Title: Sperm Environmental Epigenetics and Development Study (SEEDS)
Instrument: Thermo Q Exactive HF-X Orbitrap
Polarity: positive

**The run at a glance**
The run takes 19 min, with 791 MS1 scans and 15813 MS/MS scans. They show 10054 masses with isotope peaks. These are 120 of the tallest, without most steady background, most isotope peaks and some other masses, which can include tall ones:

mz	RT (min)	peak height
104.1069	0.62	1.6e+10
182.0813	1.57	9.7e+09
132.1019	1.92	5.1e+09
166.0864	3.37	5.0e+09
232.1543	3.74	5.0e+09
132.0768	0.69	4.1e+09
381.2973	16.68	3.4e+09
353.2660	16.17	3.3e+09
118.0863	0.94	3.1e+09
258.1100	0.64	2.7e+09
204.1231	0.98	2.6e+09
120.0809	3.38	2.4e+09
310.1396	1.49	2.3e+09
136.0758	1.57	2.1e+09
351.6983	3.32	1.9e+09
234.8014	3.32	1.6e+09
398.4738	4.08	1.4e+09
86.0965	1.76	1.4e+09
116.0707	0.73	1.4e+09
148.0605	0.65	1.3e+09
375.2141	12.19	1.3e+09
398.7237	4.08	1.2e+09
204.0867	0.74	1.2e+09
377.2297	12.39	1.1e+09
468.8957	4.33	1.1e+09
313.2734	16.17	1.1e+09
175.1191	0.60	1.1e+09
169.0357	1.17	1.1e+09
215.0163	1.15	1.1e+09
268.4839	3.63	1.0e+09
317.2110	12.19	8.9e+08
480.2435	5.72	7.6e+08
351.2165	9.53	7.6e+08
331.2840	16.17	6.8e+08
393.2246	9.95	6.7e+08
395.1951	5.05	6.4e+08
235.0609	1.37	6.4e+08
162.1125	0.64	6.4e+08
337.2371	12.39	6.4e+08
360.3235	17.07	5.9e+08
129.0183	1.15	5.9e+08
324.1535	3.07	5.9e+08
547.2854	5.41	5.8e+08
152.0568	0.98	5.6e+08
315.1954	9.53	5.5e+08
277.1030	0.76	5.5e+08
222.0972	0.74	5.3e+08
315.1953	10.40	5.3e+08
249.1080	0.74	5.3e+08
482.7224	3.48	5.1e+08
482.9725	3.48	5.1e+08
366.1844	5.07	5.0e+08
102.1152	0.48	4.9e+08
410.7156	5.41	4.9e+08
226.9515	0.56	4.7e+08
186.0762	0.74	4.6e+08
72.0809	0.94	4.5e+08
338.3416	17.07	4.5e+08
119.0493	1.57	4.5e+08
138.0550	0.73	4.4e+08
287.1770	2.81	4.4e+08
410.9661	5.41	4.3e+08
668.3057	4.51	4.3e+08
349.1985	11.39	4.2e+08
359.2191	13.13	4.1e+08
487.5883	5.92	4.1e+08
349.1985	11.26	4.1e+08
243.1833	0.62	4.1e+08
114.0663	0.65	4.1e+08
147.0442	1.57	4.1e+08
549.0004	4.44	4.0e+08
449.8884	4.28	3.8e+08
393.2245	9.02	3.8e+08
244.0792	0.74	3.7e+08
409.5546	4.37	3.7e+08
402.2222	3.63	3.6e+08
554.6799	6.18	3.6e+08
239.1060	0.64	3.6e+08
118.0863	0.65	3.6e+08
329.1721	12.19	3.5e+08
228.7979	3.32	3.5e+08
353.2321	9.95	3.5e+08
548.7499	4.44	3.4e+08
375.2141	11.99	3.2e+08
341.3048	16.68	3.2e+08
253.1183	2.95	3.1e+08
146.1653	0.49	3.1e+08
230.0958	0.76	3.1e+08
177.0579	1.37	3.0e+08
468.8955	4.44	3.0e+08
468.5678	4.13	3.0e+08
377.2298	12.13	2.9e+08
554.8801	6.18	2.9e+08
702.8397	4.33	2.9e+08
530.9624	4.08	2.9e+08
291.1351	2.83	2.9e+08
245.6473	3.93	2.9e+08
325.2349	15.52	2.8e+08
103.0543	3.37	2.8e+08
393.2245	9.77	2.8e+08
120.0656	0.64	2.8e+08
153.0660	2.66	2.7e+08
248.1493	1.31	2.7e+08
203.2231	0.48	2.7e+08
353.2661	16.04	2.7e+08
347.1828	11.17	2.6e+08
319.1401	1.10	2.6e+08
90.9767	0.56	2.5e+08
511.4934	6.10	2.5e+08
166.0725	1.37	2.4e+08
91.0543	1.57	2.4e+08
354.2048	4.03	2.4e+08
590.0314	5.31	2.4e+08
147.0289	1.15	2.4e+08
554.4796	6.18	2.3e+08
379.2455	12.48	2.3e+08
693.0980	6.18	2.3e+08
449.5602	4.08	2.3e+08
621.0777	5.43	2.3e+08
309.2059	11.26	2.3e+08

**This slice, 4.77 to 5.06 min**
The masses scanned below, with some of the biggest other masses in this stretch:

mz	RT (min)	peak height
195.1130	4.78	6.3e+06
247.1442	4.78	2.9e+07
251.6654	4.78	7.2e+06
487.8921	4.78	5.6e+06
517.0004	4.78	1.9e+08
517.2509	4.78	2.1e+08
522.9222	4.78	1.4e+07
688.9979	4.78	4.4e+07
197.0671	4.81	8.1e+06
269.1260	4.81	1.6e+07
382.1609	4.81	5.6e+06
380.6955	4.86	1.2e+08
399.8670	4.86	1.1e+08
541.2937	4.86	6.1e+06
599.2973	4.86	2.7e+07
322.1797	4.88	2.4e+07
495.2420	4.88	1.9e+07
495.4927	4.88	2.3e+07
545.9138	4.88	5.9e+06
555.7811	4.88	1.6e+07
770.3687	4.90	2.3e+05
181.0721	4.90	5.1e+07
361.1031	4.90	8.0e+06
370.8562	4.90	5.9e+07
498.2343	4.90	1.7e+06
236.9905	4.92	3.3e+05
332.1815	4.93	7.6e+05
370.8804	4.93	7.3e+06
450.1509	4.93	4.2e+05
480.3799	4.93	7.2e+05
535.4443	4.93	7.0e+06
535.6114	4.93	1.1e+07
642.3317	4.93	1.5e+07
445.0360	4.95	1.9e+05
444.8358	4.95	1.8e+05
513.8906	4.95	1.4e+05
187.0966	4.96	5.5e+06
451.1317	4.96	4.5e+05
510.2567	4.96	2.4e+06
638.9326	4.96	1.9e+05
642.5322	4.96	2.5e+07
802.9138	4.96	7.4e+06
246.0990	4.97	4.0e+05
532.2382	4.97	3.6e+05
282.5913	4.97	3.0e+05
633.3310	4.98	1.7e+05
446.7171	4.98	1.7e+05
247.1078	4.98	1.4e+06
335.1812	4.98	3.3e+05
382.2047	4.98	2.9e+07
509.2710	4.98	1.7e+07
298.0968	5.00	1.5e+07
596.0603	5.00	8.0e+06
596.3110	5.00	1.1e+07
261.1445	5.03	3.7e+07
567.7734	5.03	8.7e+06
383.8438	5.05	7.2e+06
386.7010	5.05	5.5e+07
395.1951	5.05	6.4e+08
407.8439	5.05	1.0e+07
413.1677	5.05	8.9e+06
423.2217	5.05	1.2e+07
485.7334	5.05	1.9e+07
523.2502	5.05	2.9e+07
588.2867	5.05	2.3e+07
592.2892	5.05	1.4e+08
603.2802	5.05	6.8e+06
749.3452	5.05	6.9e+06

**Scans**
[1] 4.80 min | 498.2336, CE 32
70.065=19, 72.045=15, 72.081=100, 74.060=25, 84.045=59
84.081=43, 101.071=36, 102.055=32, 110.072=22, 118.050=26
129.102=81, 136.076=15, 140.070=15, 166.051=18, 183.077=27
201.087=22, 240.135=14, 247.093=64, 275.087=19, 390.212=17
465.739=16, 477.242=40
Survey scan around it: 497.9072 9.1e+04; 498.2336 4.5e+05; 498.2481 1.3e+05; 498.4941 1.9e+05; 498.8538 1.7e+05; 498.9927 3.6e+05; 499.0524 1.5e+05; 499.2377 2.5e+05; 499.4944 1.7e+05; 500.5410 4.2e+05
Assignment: Fragments with one fitting formula: 136.076 C8H10NO+, 129.102 C6H13N2O+, 118.050 C4H8NO3+, 110.072 C5H8N3+, 102.055 C4H8NO2+, 101.071 C4H9N2O+, 84.081 C5H10N+, 84.045 C4H6NO+, 74.060 C3H8NO+, 72.081 C4H10N+, 72.045 C3H6NO+, 70.065 C4H8N+. The spectrum may be mixed.

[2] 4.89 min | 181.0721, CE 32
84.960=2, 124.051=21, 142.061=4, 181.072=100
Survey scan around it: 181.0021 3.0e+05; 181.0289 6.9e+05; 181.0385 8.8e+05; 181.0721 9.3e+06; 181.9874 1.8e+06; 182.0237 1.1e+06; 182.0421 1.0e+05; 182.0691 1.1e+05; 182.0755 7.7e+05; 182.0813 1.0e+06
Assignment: Likely Theophylline, Cn1c(=O)c2[nH]cnc2n(C)c1=O (C7H8N4O2, [M+H]+). Estimated probability 0.78.
Candidates for C7H8N4O2 [M+H]+, with the chance of each:
Theophylline, Cn1c(=O)c2[nH]cnc2n(C)c1=O, p=78%
Paraxanthine, Cn1c(O)nc2ncn(C)c2c1=O, p=4%
something else, p=18%
Assigned peaks:
181.072 precursor
142.061 C5H8N3O2+ loss of C2HN
124.051 C5H6N3O+ loss of C2H3NO

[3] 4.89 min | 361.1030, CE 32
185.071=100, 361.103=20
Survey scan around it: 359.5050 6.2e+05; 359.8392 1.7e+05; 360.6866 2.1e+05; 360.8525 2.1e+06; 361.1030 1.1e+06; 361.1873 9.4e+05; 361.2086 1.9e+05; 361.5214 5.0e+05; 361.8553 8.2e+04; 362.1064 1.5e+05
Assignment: Ion formula probably C17H17N2O7+. Estimated probability 0.66. The spectrum may be mixed.
Candidates for C17H16N2O7 [M+H]+, with the chance of each:
O=C(O)C1OC(Oc2ccc3ccc4[nH]cnc4c3c2)C(O)C(O)C1O (in silico), p=9%
O=C(O)C1OC(Oc2ccc3c(c2)Cc2ccnnc2-3)C(O)C(O)C1O (in silico), p=5%
something else, p=86%
Assigned peaks:
361.103 precursor
185.071 C11H9N2O+ loss of C6H8O6

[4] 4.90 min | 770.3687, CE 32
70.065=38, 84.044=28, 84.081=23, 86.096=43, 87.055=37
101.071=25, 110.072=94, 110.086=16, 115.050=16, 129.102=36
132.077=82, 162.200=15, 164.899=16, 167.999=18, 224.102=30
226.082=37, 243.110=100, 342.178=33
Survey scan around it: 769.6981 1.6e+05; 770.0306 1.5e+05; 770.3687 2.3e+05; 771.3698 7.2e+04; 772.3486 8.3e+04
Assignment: Fragments with one fitting formula: 115.050 C4H7N2O2+, 101.071 C4H9N2O+, 87.055 C3H7N2O+, 86.096 C5H12N+, 84.081 C5H10N+, 84.044 C4H6NO+, 70.065 C4H8N+. The spectrum may be mixed.

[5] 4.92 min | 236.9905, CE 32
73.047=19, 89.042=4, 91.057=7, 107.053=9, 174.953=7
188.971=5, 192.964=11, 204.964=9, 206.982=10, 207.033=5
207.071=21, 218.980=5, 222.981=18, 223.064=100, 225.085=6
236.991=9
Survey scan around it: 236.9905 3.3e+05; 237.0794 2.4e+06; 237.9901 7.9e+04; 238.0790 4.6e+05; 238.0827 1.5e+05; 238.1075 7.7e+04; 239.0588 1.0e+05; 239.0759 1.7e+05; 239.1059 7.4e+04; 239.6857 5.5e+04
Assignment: Reads as siloxane background ion. Estimated probability 0.95. The spectrum may be mixed.

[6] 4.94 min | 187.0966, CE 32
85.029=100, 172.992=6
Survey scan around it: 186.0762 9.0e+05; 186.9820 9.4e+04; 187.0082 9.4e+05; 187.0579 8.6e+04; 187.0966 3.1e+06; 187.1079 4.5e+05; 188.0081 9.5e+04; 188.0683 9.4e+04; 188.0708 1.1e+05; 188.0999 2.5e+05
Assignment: Ion formula probably C9H15O4+. This spectrum alone may not be enough to confirm it. Estimated probability 0.72.
Candidates for C9H14O4 [M+H]+, with the chance of each:
(5-oxooxolan-3-yl) 3-methylbutanoate, CC(C)CC(=O)OC1COC(=O)C1, p=11%
(5-oxooxolan-3-yl) 2-methylbutanoate, CCC(C)C(=O)OC1COC(=O)C1, p=3%
something else, p=86%
Assigned peaks:
85.029 C4H5O2+ loss of C5H10O2

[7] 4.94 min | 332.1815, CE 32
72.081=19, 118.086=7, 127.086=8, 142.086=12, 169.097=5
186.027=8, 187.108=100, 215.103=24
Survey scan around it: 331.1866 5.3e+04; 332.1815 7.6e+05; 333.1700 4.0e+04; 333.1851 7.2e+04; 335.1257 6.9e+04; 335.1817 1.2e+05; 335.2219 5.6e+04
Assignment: Tentatively Asp-Val-Val, CC(C)C(NC(=O)C(NC(=O)C(N)CC(=O)O)C(C)C)C(=O)O or a related isomer (C14H25N3O6, [M+H]+). Estimated probability 0.61.
Assigned peaks:
215.103 C9H15N2O4+ loss of C5H11NO2
187.108 C8H15N2O3+ loss of C6H11NO3
169.097 C8H13N2O2+ loss of C6H13NO4
142.086 C7H12NO2+ loss of C7H14N2O4
127.086 C6H11N2O+
118.086 C5H12NO2+
72.081 C4H10N+

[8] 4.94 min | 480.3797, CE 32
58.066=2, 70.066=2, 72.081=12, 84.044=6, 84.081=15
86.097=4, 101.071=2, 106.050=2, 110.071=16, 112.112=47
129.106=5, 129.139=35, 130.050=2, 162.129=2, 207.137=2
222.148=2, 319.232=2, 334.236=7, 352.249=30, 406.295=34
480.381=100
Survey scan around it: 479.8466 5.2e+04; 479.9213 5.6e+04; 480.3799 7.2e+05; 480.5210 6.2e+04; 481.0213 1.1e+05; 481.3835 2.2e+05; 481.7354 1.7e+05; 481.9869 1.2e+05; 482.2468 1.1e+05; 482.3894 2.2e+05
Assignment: Formula candidates: C27H50N3O4+, score 0.65. If right, neutral C27H49N3O4, [M+H]+. Under C27H50N3O4+: assigned product ions: 406.295 C24H40NO4+, 352.249 C20H34NO4+, 222.148 C13H20NO2+, 207.137 C13H19O2+, 130.050 C5H8NO3+, 129.139 C7H17N2+, 112.112 C7H14N+, 110.071 C5H8N3+, 106.050 C3H8NO3+, 101.071 C4H9N2O+, 86.097 C5H12N+, 84.081 C5H10N+, 84.044 C4H6NO+, 72.081 C4H10N+, 70.066 C4H8N+, 58.066 C3H8N+.

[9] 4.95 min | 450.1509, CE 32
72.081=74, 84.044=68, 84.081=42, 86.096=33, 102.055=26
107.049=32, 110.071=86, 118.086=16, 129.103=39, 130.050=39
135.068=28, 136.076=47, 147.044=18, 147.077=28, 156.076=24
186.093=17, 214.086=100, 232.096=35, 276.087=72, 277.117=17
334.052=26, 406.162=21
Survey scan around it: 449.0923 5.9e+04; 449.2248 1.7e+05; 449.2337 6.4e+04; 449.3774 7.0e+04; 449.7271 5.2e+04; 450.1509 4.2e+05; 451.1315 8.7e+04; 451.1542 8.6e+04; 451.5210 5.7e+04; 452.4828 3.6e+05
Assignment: Precursor loses CO2 to 406.162. Fragments with one fitting formula: 147.077 C5H11N2O3+, 136.076 C8H10NO+, 130.050 C5H8NO3+, 129.103 C6H13N2O+, 118.086 C5H12NO2+, 110.071 C5H8N3+, 107.049 C7H7O+, 102.055 C4H8NO2+, 86.096 C5H12N+, 84.081 C5H10N+, 84.044 C4H6NO+, 72.081 C4H10N+.

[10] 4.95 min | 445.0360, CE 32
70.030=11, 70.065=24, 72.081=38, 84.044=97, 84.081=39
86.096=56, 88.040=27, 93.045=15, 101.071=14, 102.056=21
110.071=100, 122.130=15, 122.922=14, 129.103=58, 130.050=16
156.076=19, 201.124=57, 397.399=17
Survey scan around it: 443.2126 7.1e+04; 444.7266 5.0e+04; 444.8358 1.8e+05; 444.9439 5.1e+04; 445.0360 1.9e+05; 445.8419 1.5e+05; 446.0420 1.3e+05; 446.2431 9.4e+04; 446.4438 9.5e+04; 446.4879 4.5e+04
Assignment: Fragments with one fitting formula: 156.076 C6H10N3O2+, 130.050 C5H8NO3+, 129.103 C6H13N2O+, 110.071 C5H8N3+, 101.071 C4H9N2O+, 93.045 C5H5N2+, 88.040 C3H6NO2+, 86.096 C5H12N+, 84.081 C5H10N+, 84.044 C4H6NO+, 72.081 C4H10N+, 70.065 C4H8N+. The spectrum may be mixed.

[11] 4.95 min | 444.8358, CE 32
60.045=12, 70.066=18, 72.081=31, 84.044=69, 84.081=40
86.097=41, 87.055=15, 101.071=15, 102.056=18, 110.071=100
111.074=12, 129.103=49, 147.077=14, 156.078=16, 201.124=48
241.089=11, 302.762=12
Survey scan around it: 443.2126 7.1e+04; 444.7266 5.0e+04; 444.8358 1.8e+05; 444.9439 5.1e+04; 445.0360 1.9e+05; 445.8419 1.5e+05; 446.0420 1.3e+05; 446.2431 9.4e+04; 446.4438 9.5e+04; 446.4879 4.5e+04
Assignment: Fragments with one fitting formula: 110.071 C5H8N3+, 101.071 C4H9N2O+, 87.055 C3H7N2O+, 86.097 C5H12N+, 84.081 C5H10N+, 84.044 C4H6NO+, 72.081 C4H10N+, 70.066 C4H8N+, 60.045 C2H6NO+. The spectrum may be mixed.

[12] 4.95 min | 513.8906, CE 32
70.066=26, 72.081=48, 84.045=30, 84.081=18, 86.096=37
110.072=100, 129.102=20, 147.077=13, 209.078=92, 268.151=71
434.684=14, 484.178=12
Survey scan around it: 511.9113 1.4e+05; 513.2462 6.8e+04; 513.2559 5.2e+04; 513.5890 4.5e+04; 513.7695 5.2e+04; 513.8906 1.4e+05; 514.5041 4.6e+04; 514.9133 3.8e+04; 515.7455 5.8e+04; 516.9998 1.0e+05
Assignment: Fragments with one fitting formula: 147.077 C5H11N2O3+, 129.102 C6H13N2O+, 110.072 C5H8N3+, 86.096 C5H12N+, 84.081 C5H10N+, 84.045 C4H6NO+, 72.081 C4H10N+, 70.066 C4H8N+. The spectrum may be mixed.

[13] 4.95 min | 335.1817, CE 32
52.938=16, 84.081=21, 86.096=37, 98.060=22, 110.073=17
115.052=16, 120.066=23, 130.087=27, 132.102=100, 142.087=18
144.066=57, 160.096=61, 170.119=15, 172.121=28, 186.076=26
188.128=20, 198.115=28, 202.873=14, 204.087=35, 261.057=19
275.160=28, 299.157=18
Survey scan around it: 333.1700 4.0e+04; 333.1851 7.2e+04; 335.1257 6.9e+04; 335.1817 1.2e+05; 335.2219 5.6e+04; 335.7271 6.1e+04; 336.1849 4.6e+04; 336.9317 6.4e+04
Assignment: Precursor loses C8H13NO5 to 132.102. Fragments with one fitting formula: 144.066 C6H10NO3+, 142.087 C7H12NO2+, 132.102 C6H14NO2+, 130.087 C6H12NO2+, 120.066 C4H10NO3+, 98.060 C5H8NO+, 86.096 C5H12N+, 84.081 C5H10N+. The spectrum may be mixed.

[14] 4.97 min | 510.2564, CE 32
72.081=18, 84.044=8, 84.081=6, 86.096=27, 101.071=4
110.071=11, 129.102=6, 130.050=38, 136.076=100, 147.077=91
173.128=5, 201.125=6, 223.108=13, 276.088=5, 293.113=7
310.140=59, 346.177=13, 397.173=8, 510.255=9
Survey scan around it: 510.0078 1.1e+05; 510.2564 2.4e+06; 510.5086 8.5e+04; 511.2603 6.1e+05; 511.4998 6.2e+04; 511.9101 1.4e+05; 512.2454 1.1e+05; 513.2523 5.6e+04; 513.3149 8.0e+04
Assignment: C23H36N5O8+; most likely C23H35N5O8 as [M+H]+. No structure assigned. Estimated probability 1.00. Likely class: Polypeptides.
Candidates for C23H35N5O8 [M+H]+, with the chance of each:
CCC(C)C(N)C(=O)NC(CO)C(=O)NC(Cc1ccc(O)cc1)C(=O)NC(CCC(N)=O)C(=O)O (in silico), p=13%
something else, p=87%
Assigned peaks:
510.255 precursor
397.173 C17H25N4O7+ loss of C6H11NO
346.177 C18H24N3O4+ loss of C5H12N2O4
310.140 C14H20N3O5+
293.113 C14H17N2O5+
223.108 C11H15N2O3+
201.125 C9H17N2O3+
173.128 C8H17N2O2+
147.077 C5H11N2O3+
136.076 C8H10NO+
130.050 C5H8NO3+
129.102 C6H13N2O+
110.071 C5H8N3+
101.071 C4H9N2O+
86.096 C5H12N+
84.081 C5H10N+
84.044 C4H6NO+
72.081 C4H10N+

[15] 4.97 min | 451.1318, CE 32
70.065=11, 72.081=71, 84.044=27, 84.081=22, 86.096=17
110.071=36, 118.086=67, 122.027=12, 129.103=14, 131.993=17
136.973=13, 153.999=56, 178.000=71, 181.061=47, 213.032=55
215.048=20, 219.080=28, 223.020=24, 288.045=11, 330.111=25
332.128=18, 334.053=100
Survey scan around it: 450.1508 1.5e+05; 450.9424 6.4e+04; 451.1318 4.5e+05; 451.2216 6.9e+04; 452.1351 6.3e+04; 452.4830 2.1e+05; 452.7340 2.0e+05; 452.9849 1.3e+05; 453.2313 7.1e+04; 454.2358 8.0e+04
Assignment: Formula candidates: C16H27N4O7S2+, score 0.11. Fragments with one fitting formula: 129.103 C6H13N2O+, 118.086 C5H12NO2+, 110.071 C5H8N3+, 86.096 C5H12N+, 84.081 C5H10N+, 84.044 C4H6NO+, 72.081 C4H10N+, 70.065 C4H8N+.

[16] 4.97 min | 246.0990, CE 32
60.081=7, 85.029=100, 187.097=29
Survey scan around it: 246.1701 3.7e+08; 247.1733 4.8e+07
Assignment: Fragments with one fitting formula: 85.029 C4H5O2+, 60.081 C3H10N+. The spectrum may be mixed.

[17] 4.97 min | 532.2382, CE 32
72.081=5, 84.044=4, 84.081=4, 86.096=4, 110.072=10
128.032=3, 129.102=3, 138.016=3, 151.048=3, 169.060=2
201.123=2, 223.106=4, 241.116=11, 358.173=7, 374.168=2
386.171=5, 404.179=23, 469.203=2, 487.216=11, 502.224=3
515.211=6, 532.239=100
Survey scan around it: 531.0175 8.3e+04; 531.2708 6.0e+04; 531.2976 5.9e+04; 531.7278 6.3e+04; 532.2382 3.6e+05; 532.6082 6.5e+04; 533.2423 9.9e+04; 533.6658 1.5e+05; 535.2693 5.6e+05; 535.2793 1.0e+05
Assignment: C23H35N5NaO8+; most likely C23H35N5O8 as [M+Na]+. No structure assigned. Estimated probability 0.99. Likely class: Polypeptides.
Assigned peaks:
532.239 precursor
515.211 C23H32N4NaO8+ loss of NH3
487.216 C22H32N4NaO7+ loss of CH3NO
386.171 C20H24N3O5+
358.173 C14H24N5O6+ loss of C9H11NaO2
241.116 C9H18N2NaO4+
223.106 C9H16N2NaO3+
201.123 C9H17N2O3+
169.060 C5H7N5O2+•
151.048 C5H8N2NaO2+
129.102 C6H13N2O+
128.032 C3H7NNaO3+
110.072 C5H8N3+
86.096 C5H12N+
84.081 C5H10N+
84.044 C4H6NO+
72.081 C4H10N+

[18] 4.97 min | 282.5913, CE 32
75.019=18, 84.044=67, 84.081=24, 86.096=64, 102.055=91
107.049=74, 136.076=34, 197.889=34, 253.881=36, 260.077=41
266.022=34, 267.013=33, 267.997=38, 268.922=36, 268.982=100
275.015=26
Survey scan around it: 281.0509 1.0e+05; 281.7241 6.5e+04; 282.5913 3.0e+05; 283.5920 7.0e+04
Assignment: Not annotated.

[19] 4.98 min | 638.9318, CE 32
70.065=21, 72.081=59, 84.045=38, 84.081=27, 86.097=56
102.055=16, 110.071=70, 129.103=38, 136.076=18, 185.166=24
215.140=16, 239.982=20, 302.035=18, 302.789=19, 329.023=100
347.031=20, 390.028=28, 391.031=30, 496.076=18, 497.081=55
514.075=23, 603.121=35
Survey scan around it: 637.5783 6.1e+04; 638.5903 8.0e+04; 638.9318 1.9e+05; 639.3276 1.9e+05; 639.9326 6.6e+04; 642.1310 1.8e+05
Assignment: Fragments with one fitting formula: 136.076 C8H10NO+, 129.103 C6H13N2O+, 110.071 C5H8N3+, 102.055 C4H8NO2+, 86.097 C5H12N+, 84.081 C5H10N+, 84.045 C4H6NO+, 72.081 C4H10N+, 70.065 C4H8N+. The spectrum may be mixed.

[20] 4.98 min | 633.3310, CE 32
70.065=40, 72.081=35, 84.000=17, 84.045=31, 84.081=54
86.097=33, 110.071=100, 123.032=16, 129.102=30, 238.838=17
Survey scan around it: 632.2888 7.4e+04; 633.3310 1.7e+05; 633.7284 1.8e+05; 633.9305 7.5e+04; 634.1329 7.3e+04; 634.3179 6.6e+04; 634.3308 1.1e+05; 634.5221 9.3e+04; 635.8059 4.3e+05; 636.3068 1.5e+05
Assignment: Fragments with one fitting formula: 129.102 C6H13N2O+, 110.071 C5H8N3+, 86.097 C5H12N+, 84.081 C5H10N+, 84.045 C4H6NO+, 72.081 C4H10N+, 70.065 C4H8N+. The spectrum may be mixed.

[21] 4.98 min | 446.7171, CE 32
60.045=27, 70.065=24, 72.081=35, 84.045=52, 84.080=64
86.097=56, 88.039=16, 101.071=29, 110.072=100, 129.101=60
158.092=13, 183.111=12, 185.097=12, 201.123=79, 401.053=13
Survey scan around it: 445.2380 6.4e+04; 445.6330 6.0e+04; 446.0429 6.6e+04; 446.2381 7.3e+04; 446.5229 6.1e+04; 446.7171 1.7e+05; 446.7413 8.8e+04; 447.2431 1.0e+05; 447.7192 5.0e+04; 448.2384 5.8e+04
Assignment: Fragments with one fitting formula: 110.072 C5H8N3+, 101.071 C4H9N2O+, 86.097 C5H12N+, 84.045 C4H6NO+, 72.081 C4H10N+, 70.065 C4H8N+, 60.045 C2H6NO+. The spectrum may be mixed.

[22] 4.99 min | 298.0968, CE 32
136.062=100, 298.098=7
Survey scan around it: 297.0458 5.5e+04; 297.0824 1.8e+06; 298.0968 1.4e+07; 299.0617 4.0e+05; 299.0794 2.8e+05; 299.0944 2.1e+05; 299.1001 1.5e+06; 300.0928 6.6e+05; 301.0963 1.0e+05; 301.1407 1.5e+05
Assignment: C11H15N5O3S, seen as [M+H]+. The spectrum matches 5'-methylthioadenosine, c1(N)ncnc2c1ncn2C1OC(CSC)C(O)C1O (MSI level 2). No standard was run, so an isomer is possible. Compound class: Nucleosides, nucleotides, and analogues / 5-deoxyribonucleosides.
Assigned peaks:
298.098 precursor
136.062 C5H6N5+ protonated adenine

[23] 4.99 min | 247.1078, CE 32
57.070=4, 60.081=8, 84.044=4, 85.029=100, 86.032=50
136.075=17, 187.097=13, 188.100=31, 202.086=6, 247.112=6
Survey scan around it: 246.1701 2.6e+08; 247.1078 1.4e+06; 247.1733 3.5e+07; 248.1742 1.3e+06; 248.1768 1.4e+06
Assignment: The ion is C13H15N2O3+. Estimated probability 0.96. Likely class: Carboxylic acids and derivatives.
Assigned peaks:
202.086 C12H12NO2+ loss of CH3NO
136.075 C8H10NO+ loss of C5H5NO2
85.029 C4H5O2+ loss of C9H10N2O
84.044 C4H6NO+ loss of C9H9NO2
60.081 C3H10N+ loss of C10H5NO3
57.070 C4H9+ loss of C9H6N2O3

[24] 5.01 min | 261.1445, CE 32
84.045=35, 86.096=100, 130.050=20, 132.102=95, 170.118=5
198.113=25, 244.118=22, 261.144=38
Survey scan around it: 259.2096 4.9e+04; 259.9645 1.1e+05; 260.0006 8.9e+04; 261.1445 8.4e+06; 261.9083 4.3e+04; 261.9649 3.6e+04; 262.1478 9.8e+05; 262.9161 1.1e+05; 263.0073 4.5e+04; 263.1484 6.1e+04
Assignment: Neutral formula C11H20N2O5 ([M+H]+); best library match gamma-Glutamylleucine, SMILES CC(C)CC(N=C(O)CCC(N)C(=O)O)C(=O)O. Stereochemistry is not determined. Compound class: Organic acids and derivatives / Carboxylic acids and derivatives.
Assigned peaks:
261.144 precursor
244.118 C11H18NO5+ loss of NH3
198.113 C10H16NO3+ loss of CH5NO2
170.118 C9H16NO2+ loss of C2H5NO3
132.102 C6H14NO2+ loss of C5H7NO3
130.050 C5H8NO3+ loss of C6H13NO2
86.096 C5H12N+ loss of C6H9NO5
84.045 C4H6NO+ loss of C7H15NO4

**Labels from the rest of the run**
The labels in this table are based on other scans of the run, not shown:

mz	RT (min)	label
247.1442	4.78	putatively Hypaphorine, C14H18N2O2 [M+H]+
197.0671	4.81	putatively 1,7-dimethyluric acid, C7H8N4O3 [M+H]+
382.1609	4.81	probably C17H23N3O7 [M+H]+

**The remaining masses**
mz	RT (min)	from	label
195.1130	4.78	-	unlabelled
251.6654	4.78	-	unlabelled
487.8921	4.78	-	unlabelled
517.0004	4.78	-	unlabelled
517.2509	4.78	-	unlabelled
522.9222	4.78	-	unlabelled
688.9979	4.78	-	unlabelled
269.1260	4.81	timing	probably [M+Na]+ of the molecule that gives 247.1442 (putatively Hypaphorine)
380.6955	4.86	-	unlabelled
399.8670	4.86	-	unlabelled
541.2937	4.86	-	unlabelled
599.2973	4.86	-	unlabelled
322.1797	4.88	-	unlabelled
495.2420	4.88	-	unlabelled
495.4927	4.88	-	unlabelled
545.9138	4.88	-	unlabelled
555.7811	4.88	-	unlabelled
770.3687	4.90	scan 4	unlabelled
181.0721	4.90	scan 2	likely Theophylline, C7H8N4O2 [M+H]+
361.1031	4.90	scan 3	tentatively C17H17N2O7+ (the spectrum may be mixed)
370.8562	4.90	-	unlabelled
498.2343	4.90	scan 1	unlabelled
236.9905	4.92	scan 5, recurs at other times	probably a siloxane background ion (perhaps background, or a peak's tail)
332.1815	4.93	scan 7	tentatively Asp-Val-Val or an isomer, C14H25N3O6 [M+H]+
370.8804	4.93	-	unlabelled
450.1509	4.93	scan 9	unlabelled
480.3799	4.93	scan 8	unlabelled
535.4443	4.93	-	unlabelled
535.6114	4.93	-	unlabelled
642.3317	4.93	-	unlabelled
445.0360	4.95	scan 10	unlabelled
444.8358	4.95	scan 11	unlabelled
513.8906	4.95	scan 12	unlabelled
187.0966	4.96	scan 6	tentatively C9H15O4+
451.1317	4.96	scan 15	unlabelled
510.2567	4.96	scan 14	probably C23H35N5O8 [M+H]+
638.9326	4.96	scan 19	unlabelled
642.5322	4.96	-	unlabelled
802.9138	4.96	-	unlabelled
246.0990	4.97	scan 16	unlabelled
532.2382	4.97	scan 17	probably C23H35N5O8 [M+Na]+
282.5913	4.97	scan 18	unlabelled
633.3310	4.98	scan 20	unlabelled
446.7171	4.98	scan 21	unlabelled
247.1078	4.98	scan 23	C13H15N2O3+
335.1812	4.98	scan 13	unlabelled
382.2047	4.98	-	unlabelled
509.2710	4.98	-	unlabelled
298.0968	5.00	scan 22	putatively 5'-methylthioadenosine, C11H15N5O3S [M+H]+
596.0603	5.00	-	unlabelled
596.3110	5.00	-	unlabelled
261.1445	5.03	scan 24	putatively gamma-Glutamylleucine or an isomer, C11H20N2O5 [M+H]+
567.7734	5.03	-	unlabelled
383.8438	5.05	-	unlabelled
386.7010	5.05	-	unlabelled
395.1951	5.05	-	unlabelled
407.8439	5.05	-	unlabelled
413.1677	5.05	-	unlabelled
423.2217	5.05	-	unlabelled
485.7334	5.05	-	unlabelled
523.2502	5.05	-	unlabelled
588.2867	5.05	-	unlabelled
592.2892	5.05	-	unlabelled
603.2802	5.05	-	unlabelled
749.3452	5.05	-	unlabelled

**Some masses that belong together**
- At 4.78 min, 2 masses probably come from one molecule, putatively Hypaphorine (C14H18N2O2): 247.1442 [M+H]+ and 269.1260 [M+Na]+.